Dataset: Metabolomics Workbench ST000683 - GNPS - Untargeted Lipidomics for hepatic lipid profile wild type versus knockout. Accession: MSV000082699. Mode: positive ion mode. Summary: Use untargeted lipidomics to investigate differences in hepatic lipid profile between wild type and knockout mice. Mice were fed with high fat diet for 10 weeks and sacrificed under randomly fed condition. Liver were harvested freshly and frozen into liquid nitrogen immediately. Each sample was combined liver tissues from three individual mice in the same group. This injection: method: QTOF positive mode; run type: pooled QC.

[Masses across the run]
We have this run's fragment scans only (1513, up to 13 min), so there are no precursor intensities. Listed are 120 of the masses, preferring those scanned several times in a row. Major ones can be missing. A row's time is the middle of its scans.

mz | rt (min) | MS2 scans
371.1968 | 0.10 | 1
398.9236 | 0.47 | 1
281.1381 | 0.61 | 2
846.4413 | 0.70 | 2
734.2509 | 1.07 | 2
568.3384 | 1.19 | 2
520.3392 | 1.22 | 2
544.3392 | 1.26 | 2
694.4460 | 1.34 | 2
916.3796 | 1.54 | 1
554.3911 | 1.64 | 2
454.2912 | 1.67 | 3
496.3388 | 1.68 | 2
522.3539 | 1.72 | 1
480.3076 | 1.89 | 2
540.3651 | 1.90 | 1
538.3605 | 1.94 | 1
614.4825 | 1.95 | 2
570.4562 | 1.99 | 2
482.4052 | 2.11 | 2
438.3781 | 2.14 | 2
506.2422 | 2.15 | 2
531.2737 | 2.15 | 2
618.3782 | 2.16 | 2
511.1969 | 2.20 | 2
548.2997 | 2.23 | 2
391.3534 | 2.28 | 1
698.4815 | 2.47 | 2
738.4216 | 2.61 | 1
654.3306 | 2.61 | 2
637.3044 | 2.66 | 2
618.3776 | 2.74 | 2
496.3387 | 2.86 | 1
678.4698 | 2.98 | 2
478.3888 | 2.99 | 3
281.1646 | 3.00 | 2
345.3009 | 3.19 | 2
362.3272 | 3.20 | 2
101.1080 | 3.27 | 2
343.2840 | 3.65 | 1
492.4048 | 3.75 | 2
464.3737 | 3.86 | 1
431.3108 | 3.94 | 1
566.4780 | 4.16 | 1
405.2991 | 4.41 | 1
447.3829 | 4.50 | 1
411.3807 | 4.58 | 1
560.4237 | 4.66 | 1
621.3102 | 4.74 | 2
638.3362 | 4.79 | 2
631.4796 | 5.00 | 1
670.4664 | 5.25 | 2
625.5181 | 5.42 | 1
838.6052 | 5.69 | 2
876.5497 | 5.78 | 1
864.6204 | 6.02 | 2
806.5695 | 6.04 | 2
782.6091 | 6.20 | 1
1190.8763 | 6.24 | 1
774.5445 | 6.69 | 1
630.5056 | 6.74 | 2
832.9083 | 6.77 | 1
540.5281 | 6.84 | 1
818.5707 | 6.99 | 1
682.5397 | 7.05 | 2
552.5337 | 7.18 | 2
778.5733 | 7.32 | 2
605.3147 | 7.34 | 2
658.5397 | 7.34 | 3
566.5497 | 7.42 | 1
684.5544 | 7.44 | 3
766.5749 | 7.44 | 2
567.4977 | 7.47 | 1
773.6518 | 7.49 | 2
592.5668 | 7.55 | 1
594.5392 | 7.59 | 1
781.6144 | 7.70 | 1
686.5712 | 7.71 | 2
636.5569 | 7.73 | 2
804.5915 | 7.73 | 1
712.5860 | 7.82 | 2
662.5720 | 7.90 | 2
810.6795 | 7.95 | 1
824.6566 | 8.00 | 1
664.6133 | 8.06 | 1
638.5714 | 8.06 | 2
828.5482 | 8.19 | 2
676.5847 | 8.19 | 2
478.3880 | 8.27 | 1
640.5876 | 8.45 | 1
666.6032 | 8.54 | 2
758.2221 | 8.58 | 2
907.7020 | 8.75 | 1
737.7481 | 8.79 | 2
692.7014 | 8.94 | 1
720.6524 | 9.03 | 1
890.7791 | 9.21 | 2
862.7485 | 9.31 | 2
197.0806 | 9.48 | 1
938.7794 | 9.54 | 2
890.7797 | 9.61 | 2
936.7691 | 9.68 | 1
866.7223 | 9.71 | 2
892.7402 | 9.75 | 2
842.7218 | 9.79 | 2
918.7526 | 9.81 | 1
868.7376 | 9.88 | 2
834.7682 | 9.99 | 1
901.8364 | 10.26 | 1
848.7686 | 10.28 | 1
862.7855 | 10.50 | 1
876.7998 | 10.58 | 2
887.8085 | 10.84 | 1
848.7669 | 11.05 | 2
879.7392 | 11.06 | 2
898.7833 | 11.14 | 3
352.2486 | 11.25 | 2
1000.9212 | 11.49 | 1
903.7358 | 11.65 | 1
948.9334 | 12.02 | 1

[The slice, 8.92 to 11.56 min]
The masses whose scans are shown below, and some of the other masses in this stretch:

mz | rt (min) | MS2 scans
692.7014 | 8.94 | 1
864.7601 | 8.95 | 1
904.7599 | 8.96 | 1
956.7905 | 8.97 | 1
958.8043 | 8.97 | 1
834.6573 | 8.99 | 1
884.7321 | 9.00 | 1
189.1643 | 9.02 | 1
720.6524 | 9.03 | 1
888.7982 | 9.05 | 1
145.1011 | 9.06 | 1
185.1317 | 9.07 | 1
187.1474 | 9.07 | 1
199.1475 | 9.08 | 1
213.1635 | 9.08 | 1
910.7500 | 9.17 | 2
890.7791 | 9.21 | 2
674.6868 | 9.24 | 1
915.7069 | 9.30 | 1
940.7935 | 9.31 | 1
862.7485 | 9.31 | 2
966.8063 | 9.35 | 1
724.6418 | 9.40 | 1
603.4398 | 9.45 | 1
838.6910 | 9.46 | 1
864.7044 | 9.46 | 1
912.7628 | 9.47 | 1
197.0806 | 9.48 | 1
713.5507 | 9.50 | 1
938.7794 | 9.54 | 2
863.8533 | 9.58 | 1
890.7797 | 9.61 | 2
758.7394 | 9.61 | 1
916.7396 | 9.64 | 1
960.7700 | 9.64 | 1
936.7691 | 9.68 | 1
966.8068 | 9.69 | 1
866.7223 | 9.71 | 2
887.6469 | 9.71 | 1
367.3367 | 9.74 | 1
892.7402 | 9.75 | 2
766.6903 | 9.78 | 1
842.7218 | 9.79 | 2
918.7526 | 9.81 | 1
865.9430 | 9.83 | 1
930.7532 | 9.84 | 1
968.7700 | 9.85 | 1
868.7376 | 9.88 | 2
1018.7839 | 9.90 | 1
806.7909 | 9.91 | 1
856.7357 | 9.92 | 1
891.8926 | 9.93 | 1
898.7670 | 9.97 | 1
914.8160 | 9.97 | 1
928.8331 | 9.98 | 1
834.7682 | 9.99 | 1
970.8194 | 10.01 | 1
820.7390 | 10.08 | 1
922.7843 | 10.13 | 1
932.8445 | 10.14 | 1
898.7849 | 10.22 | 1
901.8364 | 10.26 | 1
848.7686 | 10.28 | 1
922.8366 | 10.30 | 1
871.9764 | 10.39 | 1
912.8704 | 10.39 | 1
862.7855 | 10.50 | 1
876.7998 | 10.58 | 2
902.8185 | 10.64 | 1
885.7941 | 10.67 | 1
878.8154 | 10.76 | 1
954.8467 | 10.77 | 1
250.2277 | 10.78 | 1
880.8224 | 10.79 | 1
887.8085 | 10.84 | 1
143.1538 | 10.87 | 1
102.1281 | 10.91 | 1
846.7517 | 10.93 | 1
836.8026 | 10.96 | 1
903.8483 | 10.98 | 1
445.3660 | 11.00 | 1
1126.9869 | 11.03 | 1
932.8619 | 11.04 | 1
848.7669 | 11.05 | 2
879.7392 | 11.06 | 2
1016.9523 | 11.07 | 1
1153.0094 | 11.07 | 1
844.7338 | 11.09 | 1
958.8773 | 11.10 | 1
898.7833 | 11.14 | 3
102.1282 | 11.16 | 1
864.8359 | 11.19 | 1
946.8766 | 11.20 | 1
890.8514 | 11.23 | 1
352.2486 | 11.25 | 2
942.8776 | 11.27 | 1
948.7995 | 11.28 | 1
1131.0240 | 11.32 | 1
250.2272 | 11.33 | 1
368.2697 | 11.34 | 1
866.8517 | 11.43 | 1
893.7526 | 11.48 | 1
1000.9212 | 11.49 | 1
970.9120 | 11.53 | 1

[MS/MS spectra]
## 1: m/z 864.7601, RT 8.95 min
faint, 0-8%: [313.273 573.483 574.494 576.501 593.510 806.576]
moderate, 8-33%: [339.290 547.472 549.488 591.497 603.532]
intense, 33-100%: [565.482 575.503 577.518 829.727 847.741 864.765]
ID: Ion C53H102NO7+, likely [M+NH4]+ of C53H98O7; structure open. Estimated probability 0.85. Likely class: Glycerolipids.
Peaks: 313.273 C19H37O3+; 339.290 C21H39O3+; 547.472 C35H63O4+; 549.488 C35H65O4+; 565.482 C35H65O5+; 575.503 C37H67O4+; 577.518 C37H69O4+; 591.497 C37H67O5+; 593.510 C37H69O5+; 603.532 C39H71O4+; 829.727 C53H97O6+ (loss of H2O + NH3); 847.741 C53H99O7+ (loss of NH3); 864.765 precursor

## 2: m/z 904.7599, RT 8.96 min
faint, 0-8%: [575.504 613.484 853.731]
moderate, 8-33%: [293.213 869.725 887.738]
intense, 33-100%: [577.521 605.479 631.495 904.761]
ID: Ion formula probably C55H102NO8+.
Peaks: 293.213 C18H29O3+; 575.504 C37H67O4+; 577.521 C37H69O4+; 605.479 C37H65O6+; 631.495 C39H67O6+; 869.725 C55H97O7+ (loss of H2O + NH3); 887.738 C55H99O8+ (loss of NH3); 904.761 precursor

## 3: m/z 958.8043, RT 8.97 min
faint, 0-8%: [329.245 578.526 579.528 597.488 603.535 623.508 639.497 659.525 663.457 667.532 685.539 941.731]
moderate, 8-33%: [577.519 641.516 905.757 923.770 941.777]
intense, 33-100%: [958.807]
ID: Ion formula probably C59H106NO8+. What was isolated is the M+2 isotope of that ion. Estimated probability 0.55.

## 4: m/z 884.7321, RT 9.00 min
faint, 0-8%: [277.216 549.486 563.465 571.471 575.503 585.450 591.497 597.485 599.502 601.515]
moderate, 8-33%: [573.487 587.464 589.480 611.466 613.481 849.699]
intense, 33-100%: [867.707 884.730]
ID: Ion C55H98NO7+, likely [M+NH4]+ of C55H94O7; structure open. Estimated probability 0.96. Likely class: Glycerolipids.
Peaks: 277.216 C18H29O2+; 549.486 C35H65O4+; 563.465 C35H63O5+; 571.471 C37H63O4+; 573.487 C37H65O4+; 575.503 C37H67O4+; 585.450 C37H61O5+; 587.464 C37H63O5+; 589.480 C37H65O5+; 591.497 C37H67O5+; 597.485 C39H65O4+; 599.502 C39H67O4+; 601.515 C39H69O4+; 611.466 C39H63O5+; 613.481 C39H65O5+; 849.699 C55H93O6+ (loss of H2O + NH3); 867.707 C55H95O7+ (loss of NH3); 884.730 precursor

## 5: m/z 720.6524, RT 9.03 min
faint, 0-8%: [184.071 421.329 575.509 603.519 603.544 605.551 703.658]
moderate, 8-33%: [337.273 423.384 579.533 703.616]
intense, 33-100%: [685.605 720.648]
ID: Ion formula C45H86NO5+; adduct and structure open.

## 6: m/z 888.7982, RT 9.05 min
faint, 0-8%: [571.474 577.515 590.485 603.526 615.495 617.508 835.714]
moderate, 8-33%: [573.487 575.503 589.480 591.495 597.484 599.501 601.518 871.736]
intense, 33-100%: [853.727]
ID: Ion formula probably C56H106NO6+.

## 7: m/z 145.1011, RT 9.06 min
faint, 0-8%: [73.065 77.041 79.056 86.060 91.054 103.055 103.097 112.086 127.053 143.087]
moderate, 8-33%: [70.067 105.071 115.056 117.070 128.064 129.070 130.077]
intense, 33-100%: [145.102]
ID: Losses from the precursor: C2H4 to 117.070, C3H6 to 103.055. Low-mass fragments fit 129.070 C10H9+, 117.070 C9H9+, 105.071 C8H9+, 103.055 C8H7+, 91.054 C7H7+, 79.056 C6H7+. Possible markers: 91.054 (benzyl or tropylium).

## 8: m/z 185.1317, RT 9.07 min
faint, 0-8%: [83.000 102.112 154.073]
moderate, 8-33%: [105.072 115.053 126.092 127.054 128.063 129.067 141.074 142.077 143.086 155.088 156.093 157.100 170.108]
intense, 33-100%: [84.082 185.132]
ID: Losses from the precursor: C2H4 to 157.100, C3H6 to 143.086. Low-mass fragments fit 143.086 C11H11+, 127.054 C10H7+.

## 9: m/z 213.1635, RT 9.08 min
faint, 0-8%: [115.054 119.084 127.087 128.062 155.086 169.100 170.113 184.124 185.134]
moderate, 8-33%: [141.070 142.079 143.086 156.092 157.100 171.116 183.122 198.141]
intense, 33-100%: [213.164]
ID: Ion formula probably C16H21+. Estimated probability 0.78.
Peaks: 115.054 C9H7+ (loss of C7H14); 141.070 C11H9+ (loss of C5H12); 143.086 C11H11+ (loss of C5H10); 155.086 C12H11+ (loss of C4H10); 157.100 C12H13+ (loss of C4H8); 171.116 C13H15+ (loss of C3H6); 185.134 C14H17+ (loss of C2H4); 213.164 precursor

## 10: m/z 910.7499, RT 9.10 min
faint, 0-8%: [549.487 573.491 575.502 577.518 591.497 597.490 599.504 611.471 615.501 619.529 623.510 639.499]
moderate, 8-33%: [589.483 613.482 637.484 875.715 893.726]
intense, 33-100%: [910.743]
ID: Ion C57H100NO7+, likely [M+NH4]+ of C57H96O7; structure open. Estimated probability 0.91. Likely class: Glycerolipids.
Peaks: 549.487 C35H65O4+; 575.502 C37H67O4+; 577.518 C37H69O4+; 589.483 C37H65O5+; 591.497 C37H67O5+; 597.490 C39H65O4+; 599.504 C39H67O4+; 611.471 C39H63O5+; 613.482 C39H65O5+; 615.501 C39H67O5+; 619.529 C39H71O5+; 637.484 C41H65O5+; 639.499 C41H67O5+; 875.715 C57H95O6+ (loss of H2O + NH3); 893.726 C57H97O7+ (loss of NH3); 910.743 precursor

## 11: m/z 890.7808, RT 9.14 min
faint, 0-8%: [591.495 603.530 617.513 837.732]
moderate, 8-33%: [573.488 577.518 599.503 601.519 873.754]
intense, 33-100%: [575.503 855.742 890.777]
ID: Ion formula probably C55H104NO7+.
Peaks: 573.488 C37H65O4+; 575.503 C37H67O4+; 577.518 C37H69O4+; 591.495 C37H67O5+; 601.519 C39H69O4+; 617.513 C39H69O5+; 837.732 C55H97O5+ (loss of 2 H2O + NH3); 855.742 C55H99O6+ (loss of H2O + NH3); 873.754 C55H101O7+ (loss of NH3); 890.777 precursor

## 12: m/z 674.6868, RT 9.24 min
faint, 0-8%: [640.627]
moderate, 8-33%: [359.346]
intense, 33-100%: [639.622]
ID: Reads as inorganic or metal-containing ion. Estimated probability 0.80.

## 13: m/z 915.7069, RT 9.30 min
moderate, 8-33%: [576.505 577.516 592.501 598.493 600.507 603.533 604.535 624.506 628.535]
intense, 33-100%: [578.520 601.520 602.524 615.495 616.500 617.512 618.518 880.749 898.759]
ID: Ion formula probably C57H96NaO7+.

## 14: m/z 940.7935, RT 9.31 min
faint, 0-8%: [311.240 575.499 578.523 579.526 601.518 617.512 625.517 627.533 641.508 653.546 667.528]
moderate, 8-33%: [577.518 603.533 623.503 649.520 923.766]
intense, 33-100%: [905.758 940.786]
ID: Losses from the precursor: NH3 to 923.766, H2O + NH3 to 905.758.

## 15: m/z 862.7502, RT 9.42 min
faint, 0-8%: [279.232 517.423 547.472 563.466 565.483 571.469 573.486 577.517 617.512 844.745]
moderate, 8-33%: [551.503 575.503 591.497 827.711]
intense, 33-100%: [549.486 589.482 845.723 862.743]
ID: Ion C53H100NO7+, likely [M+NH4]+ of C53H96O7; structure open. Estimated probability 0.96. Likely class: Glycerolipids.
Peaks: 279.232 C18H31O2+; 517.423 C33H57O4+; 547.472 C35H63O4+; 549.486 C35H65O4+; 551.503 C35H67O4+; 563.466 C35H63O5+; 565.483 C35H65O5+; 573.486 C37H65O4+; 575.503 C37H67O4+; 577.517 C37H69O4+; 589.482 C37H65O5+; 591.497 C37H67O5+; 617.512 C39H69O5+; 827.711 C53H95O6+ (loss of H2O + NH3); 844.745 C53H98NO6+ (loss of H2O); 845.723 C53H97O7+ (loss of NH3); 862.743 precursor

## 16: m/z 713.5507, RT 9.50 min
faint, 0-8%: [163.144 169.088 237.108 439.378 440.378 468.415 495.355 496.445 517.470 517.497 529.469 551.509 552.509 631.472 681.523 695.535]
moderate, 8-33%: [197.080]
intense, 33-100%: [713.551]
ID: Ion formula probably C48H73O4+. Estimated probability 0.59.
Peaks: 197.080 C10H13O4+; 439.378 C27H51O4+; 517.497 C35H65O2+; 631.472 C42H63O4+ (loss of C6H10); 681.523 C47H69O3+ (loss of CH4O); 695.535 C48H71O3+ (loss of H2O); 713.551 precursor

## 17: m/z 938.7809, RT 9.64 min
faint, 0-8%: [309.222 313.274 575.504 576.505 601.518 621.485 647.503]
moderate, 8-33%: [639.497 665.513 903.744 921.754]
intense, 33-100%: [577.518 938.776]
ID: Ion formula probably C59H104NO7+.
Peaks: 309.222 C22H29O+; 575.504 C37H67O4+; 577.518 C37H69O4+; 621.485 C41H65O4+; 639.497 C41H67O5+; 665.513 C43H69O5+; 903.744 C59H99O6+ (loss of H2O + NH3); 921.754 C59H101O7+ (loss of NH3); 938.776 precursor

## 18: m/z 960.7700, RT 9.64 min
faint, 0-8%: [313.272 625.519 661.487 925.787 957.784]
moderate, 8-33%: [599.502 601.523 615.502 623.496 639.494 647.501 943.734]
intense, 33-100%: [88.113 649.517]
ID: Ion formula probably C59H103NNaO7+. Another ion of the same compound would help confirm this. Estimated probability 0.75.
Peaks: 88.113 C5H14N+; 313.272 C19H37O3+; 615.502 C39H67O5+; 943.734 C59H100NaO7+ (loss of NH3)

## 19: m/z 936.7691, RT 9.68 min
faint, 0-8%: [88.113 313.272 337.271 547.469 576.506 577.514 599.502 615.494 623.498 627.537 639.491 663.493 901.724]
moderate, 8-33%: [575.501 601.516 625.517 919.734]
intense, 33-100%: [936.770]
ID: Ion formula probably C59H102NO7+. Estimated probability 0.87. Likely class: Glycerolipids.
Peaks: 313.272 C19H37O3+; 547.469 C35H63O4+; 575.501 C37H67O4+; 599.502 C39H67O4+; 601.516 C39H69O4+; 625.517 C41H69O4+; 901.724 C59H97O6+ (loss of H2O + NH3); 919.734 C59H99O7+ (loss of NH3); 936.770 precursor

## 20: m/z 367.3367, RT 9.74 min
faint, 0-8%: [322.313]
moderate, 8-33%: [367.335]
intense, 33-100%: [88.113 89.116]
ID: Ion formula C27H43+; adduct and structure open. May be an in-source fragment. Much of the strong signal is not assigned to this ion.

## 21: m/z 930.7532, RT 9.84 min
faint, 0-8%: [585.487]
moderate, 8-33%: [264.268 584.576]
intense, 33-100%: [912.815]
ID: Ion formula C60H100NO6+; adduct and structure open.

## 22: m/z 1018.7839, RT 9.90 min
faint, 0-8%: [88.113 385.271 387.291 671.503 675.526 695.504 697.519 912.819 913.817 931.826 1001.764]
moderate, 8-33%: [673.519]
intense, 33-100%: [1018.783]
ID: Ion formula probably C67H104NO6+. Estimated probability 0.87.
Peaks: 385.271 C25H37O3+; 387.291 C25H39O3+; 671.503 C45H67O4+; 673.519 C45H69O4+; 695.504 C47H67O4+; 697.519 C47H69O4+; 1001.764 C67H101O6+ (loss of NH3); 1018.783 precursor

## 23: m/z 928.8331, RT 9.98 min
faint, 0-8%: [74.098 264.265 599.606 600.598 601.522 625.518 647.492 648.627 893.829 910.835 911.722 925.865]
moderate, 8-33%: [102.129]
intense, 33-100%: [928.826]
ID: Ion formula C59H110NO6+; adduct and structure open. Estimated probability 0.98. Likely class: Glycerolipids. A better scan would help confirm this.
Peaks: 601.522 C39H69O4+; 648.627 C42H82NO3+; 928.826 precursor

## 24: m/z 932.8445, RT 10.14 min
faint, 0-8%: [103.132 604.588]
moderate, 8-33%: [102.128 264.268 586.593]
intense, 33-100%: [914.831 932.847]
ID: Losses from the precursor: H2O to 914.831. Low-mass fragments fit 102.128 C6H16N+.

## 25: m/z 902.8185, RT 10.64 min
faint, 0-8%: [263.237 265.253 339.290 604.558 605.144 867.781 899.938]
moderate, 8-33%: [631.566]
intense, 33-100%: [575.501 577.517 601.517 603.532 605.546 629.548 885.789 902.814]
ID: triacylglycerol; TG 54:3; C57H104O6; [M+NH4]+.
Peaks: 263.237 C18H31O+; 265.253 C18H33O+; 339.290 C21H39O3+; 575.501 C37H67O4+; 577.517 C37H69O4+; 601.517 C39H69O4+; 603.532 C39H71O4+; 605.546 C39H73O4+; 629.548 C41H73O4+; 631.566 C41H75O4+; 867.781 C57H103O5+ (loss of H2O + NH3); 885.789 C57H105O6+ (loss of NH3); 902.814 precursor

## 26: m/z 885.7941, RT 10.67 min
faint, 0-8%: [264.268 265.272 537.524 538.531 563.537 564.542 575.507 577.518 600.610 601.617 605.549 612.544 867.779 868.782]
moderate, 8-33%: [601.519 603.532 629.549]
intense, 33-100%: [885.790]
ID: Elutes with scan 25, and the two masses fit one molecule, C57H104O6, as [M+NH4]+ there and [M+H]+ here. So this ion is probably C57H105O6+.
Peaks: 537.524 C35H69O3+; 563.537 C37H71O3+; 575.507 C37H67O4+; 577.518 C37H69O4+; 601.519 C39H69O4+; 603.532 C39H71O4+; 605.549 C39H73O4+; 629.549 C41H73O4+; 867.779 C57H103O5+ (loss of H2O); 885.790 precursor

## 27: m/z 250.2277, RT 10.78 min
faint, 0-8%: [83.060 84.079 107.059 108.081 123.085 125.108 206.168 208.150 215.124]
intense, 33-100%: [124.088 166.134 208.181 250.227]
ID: Ion C15H28N3+, likely [M+H]+ of C15H27N3; structure open. Estimated probability 0.87.
Peaks: 83.060 C4H7N2+; 124.088 C6H10N3+; 125.108 C7H13N2+; 166.134 C9H16N3+ (loss of C6H12); 208.181 C12H22N3+ (loss of C3H6); 250.227 precursor

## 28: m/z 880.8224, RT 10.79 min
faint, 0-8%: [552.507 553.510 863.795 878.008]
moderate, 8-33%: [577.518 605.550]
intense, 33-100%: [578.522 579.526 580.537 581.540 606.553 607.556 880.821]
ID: Ion formula C55H108NO6+; adduct and structure open. What was isolated is the M+2 isotope of that ion. Estimated probability 0.94.

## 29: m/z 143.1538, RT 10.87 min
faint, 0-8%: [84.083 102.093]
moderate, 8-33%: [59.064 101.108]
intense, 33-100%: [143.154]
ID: Ion C8H19N2+, likely [M+H]+ of C8H18N2; structure open.

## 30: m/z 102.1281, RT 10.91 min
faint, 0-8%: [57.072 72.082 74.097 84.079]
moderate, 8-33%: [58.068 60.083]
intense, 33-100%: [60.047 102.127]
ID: Ion formula probably C6H16N+.

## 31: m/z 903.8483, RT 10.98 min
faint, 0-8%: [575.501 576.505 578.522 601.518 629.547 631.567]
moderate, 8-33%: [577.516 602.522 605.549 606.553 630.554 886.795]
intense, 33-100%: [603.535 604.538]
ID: Ion formula probably C57H111N2O5+. Another ion of the same compound would help confirm this.

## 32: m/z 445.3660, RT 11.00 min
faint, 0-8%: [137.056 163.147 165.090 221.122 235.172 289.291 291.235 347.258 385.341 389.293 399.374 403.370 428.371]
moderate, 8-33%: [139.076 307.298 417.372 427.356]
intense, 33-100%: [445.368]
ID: Ion formula C29H49O3+; adduct and structure open. A better scan would help confirm this. Estimated probability 0.95.
Peaks: 139.076 C8H11O2+; 165.090 C10H13O2+; 289.291 C21H37+; 307.298 C21H39O+; 347.258 C22H35O3+ (loss of C7H14); 417.372 C28H49O2+ (loss of CO); 427.356 C29H47O2+ (loss of H2O); 445.368 precursor

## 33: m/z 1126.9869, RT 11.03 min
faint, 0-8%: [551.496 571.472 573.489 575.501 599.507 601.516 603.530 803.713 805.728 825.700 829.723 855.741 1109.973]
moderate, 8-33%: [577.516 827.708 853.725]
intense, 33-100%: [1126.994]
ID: Ion formula probably C71H132NO8+. Estimated probability 0.67.
Peaks: 805.728 C51H97O6+; 825.700 C53H93O6+; 827.708 C53H95O6+; 829.723 C53H97O6+; 853.725 C55H97O6+; 855.741 C55H99O6+; 1109.973 C71H129O8+ (loss of NH3); 1126.994 precursor

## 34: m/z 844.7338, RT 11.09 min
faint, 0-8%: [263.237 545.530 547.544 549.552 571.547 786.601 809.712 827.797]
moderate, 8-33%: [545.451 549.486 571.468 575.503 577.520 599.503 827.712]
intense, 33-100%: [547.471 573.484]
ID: Ion formula probably C51H99NNaO6+. Another ion of the same compound would help confirm this. Estimated probability 0.87.
Peaks: 545.451 C33H62NaO4+; 571.468 C35H64NaO4+; 573.484 C35H66NaO4+; 599.503 C37H68NaO4+; 827.712 C51H96NaO6+ (loss of NH3)

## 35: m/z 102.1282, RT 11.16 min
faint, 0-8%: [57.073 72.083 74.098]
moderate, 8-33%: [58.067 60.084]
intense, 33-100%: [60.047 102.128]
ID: Ion formula probably C6H16N+. May be an in-source fragment.

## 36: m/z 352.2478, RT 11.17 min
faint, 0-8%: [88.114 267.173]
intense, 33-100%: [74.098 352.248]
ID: Ion formula C20H34NO4+; adduct and structure open. A better scan would help confirm this.

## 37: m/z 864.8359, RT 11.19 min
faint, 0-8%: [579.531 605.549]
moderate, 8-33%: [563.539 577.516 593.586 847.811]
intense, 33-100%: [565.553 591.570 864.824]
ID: Ion formula probably C55H110NO5+.
Peaks: 563.539 C37H71O3+; 565.553 C37H73O3+; 579.531 C37H71O4+; 591.570 C39H75O3+; 593.586 C39H77O3+; 847.811 C55H107O5+ (loss of NH3)

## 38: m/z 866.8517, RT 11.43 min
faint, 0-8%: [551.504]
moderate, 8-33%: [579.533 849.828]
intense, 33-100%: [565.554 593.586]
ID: Ion formula probably C55H112NO5+.
Peaks: 565.554 C37H73O3+; 593.586 C39H77O3+; 849.828 C55H109O5+ (loss of NH3)

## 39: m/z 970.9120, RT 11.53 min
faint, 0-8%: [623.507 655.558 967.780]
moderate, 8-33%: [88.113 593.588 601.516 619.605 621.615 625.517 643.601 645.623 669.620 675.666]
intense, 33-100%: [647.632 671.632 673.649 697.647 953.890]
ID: Ion formula probably C63H120NO5+.
Peaks: 593.588 C39H77O3+; 601.516 C39H69O4+; 619.605 C41H79O3+; 621.615 C41H81O3+; 643.601 C43H79O3+; 645.623 C43H81O3+; 647.632 C43H83O3+; 669.620 C45H81O3+; 671.632 C45H83O3+; 673.649 C45H85O3+; 675.666 C45H87O3+; 697.647 C47H85O3+; 953.890 C63H117O5+ (loss of NH3)

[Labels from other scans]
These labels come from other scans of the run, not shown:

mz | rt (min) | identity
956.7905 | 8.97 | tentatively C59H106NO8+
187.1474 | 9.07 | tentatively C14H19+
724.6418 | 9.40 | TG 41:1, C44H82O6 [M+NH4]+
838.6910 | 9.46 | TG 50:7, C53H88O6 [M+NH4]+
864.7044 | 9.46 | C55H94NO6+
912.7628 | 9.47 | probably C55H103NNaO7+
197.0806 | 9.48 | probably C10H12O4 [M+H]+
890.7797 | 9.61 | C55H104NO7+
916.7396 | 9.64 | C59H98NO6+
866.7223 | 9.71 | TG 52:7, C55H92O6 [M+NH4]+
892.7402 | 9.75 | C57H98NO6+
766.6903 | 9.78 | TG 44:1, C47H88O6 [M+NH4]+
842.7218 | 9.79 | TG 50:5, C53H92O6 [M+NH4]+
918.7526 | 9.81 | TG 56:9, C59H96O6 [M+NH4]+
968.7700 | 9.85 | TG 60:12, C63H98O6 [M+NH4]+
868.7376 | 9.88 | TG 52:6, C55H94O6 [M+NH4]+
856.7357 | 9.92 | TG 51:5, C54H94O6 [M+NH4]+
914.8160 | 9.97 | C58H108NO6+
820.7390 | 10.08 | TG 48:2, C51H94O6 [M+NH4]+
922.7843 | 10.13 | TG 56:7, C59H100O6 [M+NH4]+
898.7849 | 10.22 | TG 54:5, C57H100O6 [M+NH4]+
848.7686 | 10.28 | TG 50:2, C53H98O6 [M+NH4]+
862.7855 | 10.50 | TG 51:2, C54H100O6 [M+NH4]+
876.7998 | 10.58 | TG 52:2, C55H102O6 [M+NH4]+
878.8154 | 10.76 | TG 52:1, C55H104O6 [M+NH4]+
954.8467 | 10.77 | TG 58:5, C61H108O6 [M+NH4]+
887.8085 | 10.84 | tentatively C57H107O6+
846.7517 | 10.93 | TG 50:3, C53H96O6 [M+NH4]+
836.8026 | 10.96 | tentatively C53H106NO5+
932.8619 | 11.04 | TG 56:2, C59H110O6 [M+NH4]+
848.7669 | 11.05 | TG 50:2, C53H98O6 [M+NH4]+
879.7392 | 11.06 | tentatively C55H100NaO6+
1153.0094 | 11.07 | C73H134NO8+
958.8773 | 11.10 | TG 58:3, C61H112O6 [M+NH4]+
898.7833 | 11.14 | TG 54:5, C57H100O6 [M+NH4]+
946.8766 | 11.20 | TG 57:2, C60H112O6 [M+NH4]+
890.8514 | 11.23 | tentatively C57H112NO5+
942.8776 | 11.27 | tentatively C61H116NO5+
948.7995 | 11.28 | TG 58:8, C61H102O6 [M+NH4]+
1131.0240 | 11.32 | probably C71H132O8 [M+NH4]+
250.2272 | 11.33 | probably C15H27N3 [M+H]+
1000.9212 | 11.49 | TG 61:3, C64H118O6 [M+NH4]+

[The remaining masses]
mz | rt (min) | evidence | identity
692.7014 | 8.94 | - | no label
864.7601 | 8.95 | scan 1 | probably C53H98O7 [M+NH4]+
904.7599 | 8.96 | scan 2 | tentatively C55H102NO8+
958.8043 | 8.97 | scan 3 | perhaps an isotope peak of C59H106NO8+
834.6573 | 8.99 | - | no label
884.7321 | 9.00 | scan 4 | probably C55H94O7 [M+NH4]+
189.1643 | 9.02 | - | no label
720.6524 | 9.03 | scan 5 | probably C45H86NO5+
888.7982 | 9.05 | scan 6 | tentatively C56H106NO6+
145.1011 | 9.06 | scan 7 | no label
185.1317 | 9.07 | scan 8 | no label
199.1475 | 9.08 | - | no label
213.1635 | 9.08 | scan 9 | tentatively C16H21+
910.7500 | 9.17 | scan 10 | probably C57H96O7 [M+NH4]+
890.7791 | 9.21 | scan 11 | tentatively C55H104NO7+
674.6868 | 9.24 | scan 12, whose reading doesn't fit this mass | no label
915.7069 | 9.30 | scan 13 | tentatively C57H96NaO7+
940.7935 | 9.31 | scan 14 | no label
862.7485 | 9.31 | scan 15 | probably C53H96O7 [M+NH4]+
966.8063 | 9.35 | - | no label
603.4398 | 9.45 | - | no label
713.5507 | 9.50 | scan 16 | tentatively C48H73O4+
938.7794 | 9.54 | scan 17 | tentatively C59H104NO7+
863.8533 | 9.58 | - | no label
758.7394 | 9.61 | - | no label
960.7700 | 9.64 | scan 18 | tentatively C59H103NNaO7+
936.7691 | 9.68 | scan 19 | tentatively C59H102NO7+
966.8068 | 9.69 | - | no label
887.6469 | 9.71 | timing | probably [M+K]+ of the molecule that gives 866.7223 (TG 52:7)
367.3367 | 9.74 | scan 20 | probably C27H43+ (the spectrum may be mixed)
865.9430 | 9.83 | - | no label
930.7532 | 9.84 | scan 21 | probably C60H100NO6+
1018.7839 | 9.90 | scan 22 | tentatively C67H104NO6+
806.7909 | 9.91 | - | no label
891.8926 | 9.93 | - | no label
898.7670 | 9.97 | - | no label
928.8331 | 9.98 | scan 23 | probably C59H110NO6+
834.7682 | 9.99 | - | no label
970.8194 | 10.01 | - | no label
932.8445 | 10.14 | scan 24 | no label
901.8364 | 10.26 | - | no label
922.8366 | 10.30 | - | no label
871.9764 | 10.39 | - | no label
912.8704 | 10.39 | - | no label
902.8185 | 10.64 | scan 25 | TG 54:3, C57H104O6 [M+NH4]+
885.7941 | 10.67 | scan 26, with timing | probably [M+H]+ of the molecule that gives 902.8185 (TG 54:3)
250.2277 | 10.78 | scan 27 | probably C15H27N3 [M+H]+
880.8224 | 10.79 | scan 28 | perhaps an isotope peak of C55H108NO6+
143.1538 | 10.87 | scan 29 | probably C8H18N2 [M+H]+
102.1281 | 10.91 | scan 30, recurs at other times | tentatively C6H16N+ (perhaps background, or a peak's tail)
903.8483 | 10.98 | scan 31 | tentatively C57H111N2O5+
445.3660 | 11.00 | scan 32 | probably C29H49O3+
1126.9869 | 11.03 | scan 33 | tentatively C71H132NO8+
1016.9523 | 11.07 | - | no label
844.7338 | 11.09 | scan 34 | tentatively C51H99NNaO6+
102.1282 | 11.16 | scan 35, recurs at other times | tentatively C6H16N+ (perhaps background, or a peak's tail)
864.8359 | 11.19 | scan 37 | tentatively C55H110NO5+
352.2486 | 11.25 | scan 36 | probably C20H34NO4+
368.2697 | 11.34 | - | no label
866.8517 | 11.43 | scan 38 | tentatively C55H112NO5+
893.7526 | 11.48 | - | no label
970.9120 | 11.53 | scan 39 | tentatively C63H120NO5+

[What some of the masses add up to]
- At 9.71 min, 2 masses probably come from one molecule, TG 52:7 (C55H92O6): 866.7223 [M+NH4]+ and 887.6469 [M+K]+.
- At 10.64 min, 2 masses probably come from one molecule, TG 54:3 (C57H104O6): 902.8185 [M+NH4]+ and 885.7941 [M+H]+.